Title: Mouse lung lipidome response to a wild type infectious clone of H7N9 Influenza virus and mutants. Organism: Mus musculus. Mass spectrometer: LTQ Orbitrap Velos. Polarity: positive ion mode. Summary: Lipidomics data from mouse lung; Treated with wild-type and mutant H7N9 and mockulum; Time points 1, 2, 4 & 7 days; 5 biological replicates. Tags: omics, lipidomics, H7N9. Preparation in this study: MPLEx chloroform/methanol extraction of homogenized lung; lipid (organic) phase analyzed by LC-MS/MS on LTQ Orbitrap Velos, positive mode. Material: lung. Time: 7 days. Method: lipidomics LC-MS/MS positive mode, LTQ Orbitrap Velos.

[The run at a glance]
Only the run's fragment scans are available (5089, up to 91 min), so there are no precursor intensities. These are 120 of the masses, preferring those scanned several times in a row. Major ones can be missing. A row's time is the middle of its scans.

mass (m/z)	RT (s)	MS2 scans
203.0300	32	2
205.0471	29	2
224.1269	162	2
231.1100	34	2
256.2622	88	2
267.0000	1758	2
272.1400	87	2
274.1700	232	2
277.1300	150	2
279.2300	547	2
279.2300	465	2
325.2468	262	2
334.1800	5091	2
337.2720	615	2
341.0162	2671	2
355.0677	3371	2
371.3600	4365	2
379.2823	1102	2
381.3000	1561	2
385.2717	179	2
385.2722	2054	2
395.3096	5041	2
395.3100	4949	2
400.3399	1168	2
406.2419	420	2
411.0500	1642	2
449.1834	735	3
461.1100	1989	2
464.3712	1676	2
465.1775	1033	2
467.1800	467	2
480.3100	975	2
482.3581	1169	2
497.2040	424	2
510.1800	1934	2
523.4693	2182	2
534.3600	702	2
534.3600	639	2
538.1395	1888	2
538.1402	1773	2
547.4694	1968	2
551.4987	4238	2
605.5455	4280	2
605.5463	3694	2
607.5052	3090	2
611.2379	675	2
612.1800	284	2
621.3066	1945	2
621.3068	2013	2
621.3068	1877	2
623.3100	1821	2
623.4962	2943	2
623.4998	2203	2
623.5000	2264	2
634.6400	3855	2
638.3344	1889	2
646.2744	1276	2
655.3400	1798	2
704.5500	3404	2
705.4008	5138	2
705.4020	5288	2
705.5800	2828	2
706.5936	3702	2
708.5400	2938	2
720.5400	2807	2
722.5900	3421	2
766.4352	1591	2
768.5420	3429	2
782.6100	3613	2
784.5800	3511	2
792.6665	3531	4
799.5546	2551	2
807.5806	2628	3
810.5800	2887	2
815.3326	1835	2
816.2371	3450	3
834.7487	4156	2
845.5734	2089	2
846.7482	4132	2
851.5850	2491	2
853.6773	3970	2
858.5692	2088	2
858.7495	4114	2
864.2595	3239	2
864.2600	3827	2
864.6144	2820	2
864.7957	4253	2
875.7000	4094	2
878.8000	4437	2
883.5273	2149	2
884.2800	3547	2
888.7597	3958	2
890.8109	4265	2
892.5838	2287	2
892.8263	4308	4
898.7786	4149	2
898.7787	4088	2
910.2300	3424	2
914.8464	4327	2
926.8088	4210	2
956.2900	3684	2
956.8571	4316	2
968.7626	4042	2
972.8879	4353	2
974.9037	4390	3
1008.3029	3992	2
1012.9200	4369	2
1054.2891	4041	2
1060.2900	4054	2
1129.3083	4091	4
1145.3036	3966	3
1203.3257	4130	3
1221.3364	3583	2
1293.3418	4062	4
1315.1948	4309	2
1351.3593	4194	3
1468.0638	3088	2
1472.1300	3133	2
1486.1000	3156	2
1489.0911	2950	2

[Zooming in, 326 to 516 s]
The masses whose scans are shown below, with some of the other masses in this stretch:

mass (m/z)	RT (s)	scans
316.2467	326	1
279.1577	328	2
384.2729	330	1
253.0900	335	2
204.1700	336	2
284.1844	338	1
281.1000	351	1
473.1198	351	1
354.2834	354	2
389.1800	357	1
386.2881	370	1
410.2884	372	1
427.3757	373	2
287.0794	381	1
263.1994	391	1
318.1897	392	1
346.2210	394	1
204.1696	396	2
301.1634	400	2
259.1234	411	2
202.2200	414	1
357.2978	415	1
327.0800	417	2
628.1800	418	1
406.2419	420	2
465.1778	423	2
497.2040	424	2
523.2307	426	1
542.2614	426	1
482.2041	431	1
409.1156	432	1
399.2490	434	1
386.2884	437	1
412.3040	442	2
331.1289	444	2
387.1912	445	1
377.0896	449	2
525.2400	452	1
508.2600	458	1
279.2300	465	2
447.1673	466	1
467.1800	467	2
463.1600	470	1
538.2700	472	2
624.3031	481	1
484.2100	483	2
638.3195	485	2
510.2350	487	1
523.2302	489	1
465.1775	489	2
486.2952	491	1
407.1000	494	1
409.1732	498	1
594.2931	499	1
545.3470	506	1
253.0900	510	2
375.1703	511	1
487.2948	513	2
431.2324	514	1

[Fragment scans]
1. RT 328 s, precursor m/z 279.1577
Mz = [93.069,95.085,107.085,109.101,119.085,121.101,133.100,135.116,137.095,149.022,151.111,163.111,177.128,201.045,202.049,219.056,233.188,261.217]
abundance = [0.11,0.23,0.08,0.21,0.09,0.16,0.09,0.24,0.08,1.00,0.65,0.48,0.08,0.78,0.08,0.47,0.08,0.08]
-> Likely formula C16H22O4 ([M+H]+, ion C16H23O4+).
Annotated peaks:
  93.069 C7H9+
  95.085 C7H11+
  107.085 C8H11+
  109.101 C8H13+
  119.085 C9H11+
  121.101 C9H13+
  133.100 C10H13+
  135.116 C10H15+
  137.095 C9H13O+
  149.022 C8H5O3+
  151.111 C10H15O+
  163.111 C11H15O+
Candidates for C16H22O4 [M+H]+, with the chance of each:
  Dibutyl phthalate, CCCCOC(=O)c1ccccc1C(=O)OCCCC, p=0.12
  Diisobutyl phthalate, CC(C)COC(=O)c1ccccc1C(=O)OCC(C)C, p=0.04
  other, p=0.84

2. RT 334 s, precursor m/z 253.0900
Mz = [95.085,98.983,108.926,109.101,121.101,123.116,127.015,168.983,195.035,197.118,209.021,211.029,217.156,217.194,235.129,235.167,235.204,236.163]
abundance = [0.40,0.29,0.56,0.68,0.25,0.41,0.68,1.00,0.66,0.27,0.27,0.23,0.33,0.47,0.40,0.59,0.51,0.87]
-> Fragments with one fitting formula: 123.116 C9H15+, 121.101 C9H13+, 109.101 C8H13+, 95.085 C7H11+.

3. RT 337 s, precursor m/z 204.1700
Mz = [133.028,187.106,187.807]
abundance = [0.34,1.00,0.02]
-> The ion is C9H22N3O2+. A better scan would help confirm this. Much of the strong signal is not assigned to this ion.

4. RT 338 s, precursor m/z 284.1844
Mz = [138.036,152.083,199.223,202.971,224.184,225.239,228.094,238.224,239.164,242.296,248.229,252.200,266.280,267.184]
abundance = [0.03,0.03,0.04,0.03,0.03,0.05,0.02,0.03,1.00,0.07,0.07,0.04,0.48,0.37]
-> Best ion formula, uncertain: C15H26NO4+.
Annotated peaks:
  239.164 C14H23O3+ loss of CH3NO

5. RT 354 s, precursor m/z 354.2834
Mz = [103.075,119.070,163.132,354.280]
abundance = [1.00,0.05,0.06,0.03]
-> Best ion formula, uncertain: C17H40NO6+. Likely class: Organooxygen compounds.
Annotated peaks:
  103.075 C5H11O2+
  119.070 C5H11O3+
  163.132 C8H19O3+
  354.280 precursor
Candidates for C17H36O6 [M+NH4]+, with the chance of each:
  CCCCOCCOCCOCOCCOCCOCCCC, p=0.50
  other, p=0.50

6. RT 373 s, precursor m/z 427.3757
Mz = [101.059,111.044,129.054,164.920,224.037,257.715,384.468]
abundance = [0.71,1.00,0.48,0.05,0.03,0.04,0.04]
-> Likely formula C26H50O4 ([M+H]+, ion C26H51O4+). Likely class: Fatty Acyls.
Annotated peaks:
  101.059 C5H9O2+
  111.044 C6H7O2+
  129.054 C6H9O3+
Candidates for C26H50O4 [M+H]+, with the chance of each:
  bis(8-methylnonyl) hexanedioate, CC(C)CCCCCCCOC(=O)CCCCC(=O)OCCCCCCCC(C)C, p=0.21
  didecyl hexanedioate, CCCCCCCCCCOC(=O)CCCCC(=O)OCCCCCCCCCC, p=0.08
  bis(5-methyl-2-propan-2-ylhexyl) hexanedioate, CC(C)CCC(COC(=O)CCCCC(=O)OCC(CCC(C)C)C(C)C)C(C)C, p=0.03
  other, p=0.68

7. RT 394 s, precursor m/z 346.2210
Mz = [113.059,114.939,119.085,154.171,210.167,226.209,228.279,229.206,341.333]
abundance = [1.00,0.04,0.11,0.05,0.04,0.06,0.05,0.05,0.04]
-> Fragments with one fitting formula: 119.085 C9H11+, 113.059 C6H9O2+. Candidate ion formulas, none certain: C17H32NO6+, score 0.25.

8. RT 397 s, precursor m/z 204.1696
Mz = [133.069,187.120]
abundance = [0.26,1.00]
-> The ion is C9H22N3O2+. A better scan would help confirm this. Much of the strong signal is not assigned to this ion.

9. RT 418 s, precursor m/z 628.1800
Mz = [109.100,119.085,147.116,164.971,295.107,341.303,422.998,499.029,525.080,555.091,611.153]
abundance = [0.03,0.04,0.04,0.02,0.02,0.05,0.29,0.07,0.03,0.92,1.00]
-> Neutral losses: NH3 to 611.153. Candidate ion formulas, none certain: C34H31ClN3O7+, score 0.16.

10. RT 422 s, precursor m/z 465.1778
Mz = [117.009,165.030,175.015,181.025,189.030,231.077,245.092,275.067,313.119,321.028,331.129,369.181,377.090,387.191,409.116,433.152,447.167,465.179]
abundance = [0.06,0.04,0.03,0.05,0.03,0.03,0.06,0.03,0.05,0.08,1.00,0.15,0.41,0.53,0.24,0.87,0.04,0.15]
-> Neutral losses: CH4O to 433.152, C4H8 to 409.116. Candidate ion formulas, none certain: C20H35O8P2+, score 0.55. Top candidate: [M+H]+ of C20H34O8P2. If C20H35O8P2+: peaks explained: 447.167 C20H33O7P2+, 433.152 C19H31O7P2+, 409.116 C16H27O8P2+, 377.090 C15H23O7P2+, 369.181 C19H30O5P+, 321.028 C11H15O7P2+, 313.119 C15H22O5P+, 245.092 C11H18O4P+, 181.025 C5H10O5P+, 165.030 C5H10O4P+.

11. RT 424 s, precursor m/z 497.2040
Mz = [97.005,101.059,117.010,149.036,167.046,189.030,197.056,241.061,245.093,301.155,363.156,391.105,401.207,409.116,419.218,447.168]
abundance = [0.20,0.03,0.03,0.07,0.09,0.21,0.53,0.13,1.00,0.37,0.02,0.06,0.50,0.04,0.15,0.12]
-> Best ion formula, uncertain: C21H39O9P2+.
Annotated peaks:
  97.005 CH6O3P+
  149.036 C5H10O3P+
  167.046 C5H12O4P+
  189.030 C7H10O4P+
  197.056 C6H14O5P+
  241.061 C11H14O4P+
  245.093 C11H18O4P+
  301.155 C15H26O4P+
  401.207 C20H34O6P+ loss of CH5O3P
  447.168 C20H33O7P2+

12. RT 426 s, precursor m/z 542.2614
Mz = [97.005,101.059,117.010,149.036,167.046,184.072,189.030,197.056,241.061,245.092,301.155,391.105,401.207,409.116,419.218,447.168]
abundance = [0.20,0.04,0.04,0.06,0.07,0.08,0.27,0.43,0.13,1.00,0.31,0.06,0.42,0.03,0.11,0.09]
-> Candidate ion formulas, none certain: C30H41NO6P+, score 0.08.

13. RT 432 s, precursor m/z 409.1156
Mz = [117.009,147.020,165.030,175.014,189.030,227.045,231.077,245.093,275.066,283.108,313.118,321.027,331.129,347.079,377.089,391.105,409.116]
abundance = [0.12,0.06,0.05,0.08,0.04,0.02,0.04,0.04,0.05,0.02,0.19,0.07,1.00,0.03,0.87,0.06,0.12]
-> Likely metal adduct ion.

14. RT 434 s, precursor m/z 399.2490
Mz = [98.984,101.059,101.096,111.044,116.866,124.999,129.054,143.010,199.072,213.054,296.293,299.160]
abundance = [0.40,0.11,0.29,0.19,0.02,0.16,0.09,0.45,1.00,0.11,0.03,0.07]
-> Likely Tri(butoxyethyl)phosphate, CCCCOCCOP(=O)(OCCOCCCC)OCCOCCCC or a close isomer (C18H39O7P, [M+H]+). Likely class: Organic phosphoric acids and derivatives.
Annotated peaks:
  98.984 H4O4P+
  101.059 C5H9O2+
  101.096 C6H13O+
  111.044 C6H7O2+
  124.999 C2H6O4P+
  129.054 C6H9O3+
  143.010 C2H8O5P+
  199.072 C6H16O5P+
  299.160 C12H28O6P+
Candidates for C18H39O7P [M+H]+, with the chance of each:
  Tri(butoxyethyl)phosphate, CCCCOCCOP(=O)(OCCOCCCC)OCCOCCCC, p=0.44
  other, p=0.56

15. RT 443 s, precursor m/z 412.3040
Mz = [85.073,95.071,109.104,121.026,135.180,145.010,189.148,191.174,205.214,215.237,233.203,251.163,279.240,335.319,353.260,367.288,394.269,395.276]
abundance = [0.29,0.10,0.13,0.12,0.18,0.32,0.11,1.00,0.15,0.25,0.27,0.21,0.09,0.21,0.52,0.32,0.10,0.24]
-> Best ion formula, uncertain: C23H42NO5+. A better scan would help confirm this.

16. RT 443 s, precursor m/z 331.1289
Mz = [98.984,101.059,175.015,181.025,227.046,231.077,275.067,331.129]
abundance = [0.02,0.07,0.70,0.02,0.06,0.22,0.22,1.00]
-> Best ion formula, uncertain: C15H24O6P+.
Annotated peaks:
  101.059 C5H9O2+
  175.015 C6H8O4P+
  227.046 C10H12O4P+
  231.077 C10H16O4P+
  275.067 C11H16O6P+ loss of C4H8
  331.129 precursor
Candidates for C15H23O6P [M+H]+, with the chance of each:
  CCCCOP(=O)(OCC1(CO)COC1)Oc1ccccc1 (in silico), p=0.15
  other, p=0.85

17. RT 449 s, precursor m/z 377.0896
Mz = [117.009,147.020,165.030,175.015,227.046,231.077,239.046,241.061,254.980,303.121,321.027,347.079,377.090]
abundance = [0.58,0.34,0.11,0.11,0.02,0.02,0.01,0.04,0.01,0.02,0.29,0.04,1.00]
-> Reads as calcium adduct ion (CaC17H21O7+).

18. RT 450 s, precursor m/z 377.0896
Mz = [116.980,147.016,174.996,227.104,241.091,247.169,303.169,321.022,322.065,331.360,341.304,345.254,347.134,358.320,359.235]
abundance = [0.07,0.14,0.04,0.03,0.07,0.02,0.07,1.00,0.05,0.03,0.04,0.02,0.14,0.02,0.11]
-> Reads as calcium adduct ion (CaC17H21O7+). A better scan would help confirm this.

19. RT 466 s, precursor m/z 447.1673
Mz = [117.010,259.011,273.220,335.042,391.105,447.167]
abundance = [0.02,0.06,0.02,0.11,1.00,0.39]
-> Neutral losses: C4H8 to 391.105. Candidate ion formulas, none certain: C20H33O7P2+, score 0.32.

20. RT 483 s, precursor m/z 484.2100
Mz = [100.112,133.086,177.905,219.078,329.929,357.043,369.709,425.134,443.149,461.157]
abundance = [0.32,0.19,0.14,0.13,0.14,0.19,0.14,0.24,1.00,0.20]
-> Fragments with one fitting formula: 133.086 C6H13O3+, 100.112 C6H14N+. Often a marker: 133.086 (polyethylene glycol unit); isomers are possible.

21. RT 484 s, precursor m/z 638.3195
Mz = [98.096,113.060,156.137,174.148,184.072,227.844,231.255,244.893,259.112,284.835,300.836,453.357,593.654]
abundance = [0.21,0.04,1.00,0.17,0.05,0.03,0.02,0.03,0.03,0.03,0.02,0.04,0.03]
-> Fragments with one fitting formula: 98.096 C6H12N+. Candidate ion formulas, none certain: C36H49NO7P+, score 0.12.

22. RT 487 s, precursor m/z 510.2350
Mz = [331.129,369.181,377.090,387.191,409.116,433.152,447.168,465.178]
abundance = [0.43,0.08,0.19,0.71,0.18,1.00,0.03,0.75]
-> Neutral losses: C2H7N to 465.178. Candidate ion formulas, none certain: C31H32N3O4+, score 0.39.

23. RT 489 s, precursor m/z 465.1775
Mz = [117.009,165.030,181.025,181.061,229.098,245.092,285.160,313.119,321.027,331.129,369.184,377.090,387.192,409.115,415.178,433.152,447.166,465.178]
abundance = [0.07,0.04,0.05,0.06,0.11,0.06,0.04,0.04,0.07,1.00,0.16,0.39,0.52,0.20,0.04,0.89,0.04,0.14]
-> Neutral losses: CH4O to 433.152, C4H8 to 409.115.

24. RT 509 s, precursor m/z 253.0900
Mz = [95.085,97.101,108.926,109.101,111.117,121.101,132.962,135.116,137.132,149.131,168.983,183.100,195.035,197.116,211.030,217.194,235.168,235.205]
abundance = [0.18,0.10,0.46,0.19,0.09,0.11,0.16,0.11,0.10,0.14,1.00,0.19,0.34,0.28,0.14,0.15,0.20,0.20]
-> Fragments with one fitting formula: 149.131 C11H17+, 135.116 C10H15+, 121.101 C9H13+, 111.117 C8H15+, 109.101 C8H13+, 97.101 C7H13+, 95.085 C7H11+.

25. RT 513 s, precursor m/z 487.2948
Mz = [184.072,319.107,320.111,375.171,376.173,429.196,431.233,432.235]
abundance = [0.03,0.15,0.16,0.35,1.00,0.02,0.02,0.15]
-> Best ion formula, uncertain: C29H44O4P+. Much of the strong signal is not assigned to this ion.

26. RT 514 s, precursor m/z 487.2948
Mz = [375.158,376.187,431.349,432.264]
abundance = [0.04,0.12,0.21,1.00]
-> The ion is C29H44O4P+. A better scan would help confirm this.

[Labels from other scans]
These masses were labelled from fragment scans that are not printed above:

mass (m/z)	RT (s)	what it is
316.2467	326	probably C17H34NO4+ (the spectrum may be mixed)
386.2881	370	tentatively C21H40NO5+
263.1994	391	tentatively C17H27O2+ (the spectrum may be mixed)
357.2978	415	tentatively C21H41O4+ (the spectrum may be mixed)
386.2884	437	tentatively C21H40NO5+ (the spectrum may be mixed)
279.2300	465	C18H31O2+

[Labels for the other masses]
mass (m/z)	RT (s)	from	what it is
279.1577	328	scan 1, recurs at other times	probably C16H22O4 [M+H]+ (perhaps background, or a peak's tail)
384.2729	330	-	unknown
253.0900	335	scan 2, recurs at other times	unknown (perhaps background, or a peak's tail)
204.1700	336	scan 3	probably C9H22N3O2+ (the spectrum may be mixed)
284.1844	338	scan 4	tentatively C15H26NO4+
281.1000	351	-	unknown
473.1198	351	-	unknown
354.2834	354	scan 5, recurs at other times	tentatively C17H40NO6+ (perhaps background, or a peak's tail)
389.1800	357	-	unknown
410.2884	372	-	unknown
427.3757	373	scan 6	probably C26H50O4 [M+H]+
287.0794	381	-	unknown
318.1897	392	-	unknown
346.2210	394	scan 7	unknown
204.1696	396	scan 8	probably C9H22N3O2+ (the spectrum may be mixed)
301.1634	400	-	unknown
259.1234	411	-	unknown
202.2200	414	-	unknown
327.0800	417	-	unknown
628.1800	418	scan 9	unknown
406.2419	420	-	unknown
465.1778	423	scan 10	unknown
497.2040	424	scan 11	tentatively C21H39O9P2+
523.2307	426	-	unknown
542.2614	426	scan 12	unknown
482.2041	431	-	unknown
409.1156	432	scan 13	probably a metal adduct ion
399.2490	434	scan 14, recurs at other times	likely Tri(butoxyethyl)phosphate or an isomer, C18H39O7P [M+H]+, usually a lab contaminant (perhaps background, or a peak's tail)
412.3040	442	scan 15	tentatively C23H42NO5+
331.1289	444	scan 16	tentatively C15H24O6P+
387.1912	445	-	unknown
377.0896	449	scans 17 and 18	probably a calcium adduct ion
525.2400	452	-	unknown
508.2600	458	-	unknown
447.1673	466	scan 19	unknown
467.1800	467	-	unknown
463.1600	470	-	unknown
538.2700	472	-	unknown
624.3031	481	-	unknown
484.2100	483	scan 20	unknown
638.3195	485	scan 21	unknown
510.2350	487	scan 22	unknown
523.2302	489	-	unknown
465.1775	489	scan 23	unknown
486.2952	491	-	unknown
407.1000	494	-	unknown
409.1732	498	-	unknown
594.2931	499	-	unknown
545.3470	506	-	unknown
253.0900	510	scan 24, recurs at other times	unknown (perhaps background, or a peak's tail)
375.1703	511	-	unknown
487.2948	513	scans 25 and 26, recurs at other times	tentatively C29H44O4P+ (the spectrum may be mixed) (perhaps background, or a peak's tail)
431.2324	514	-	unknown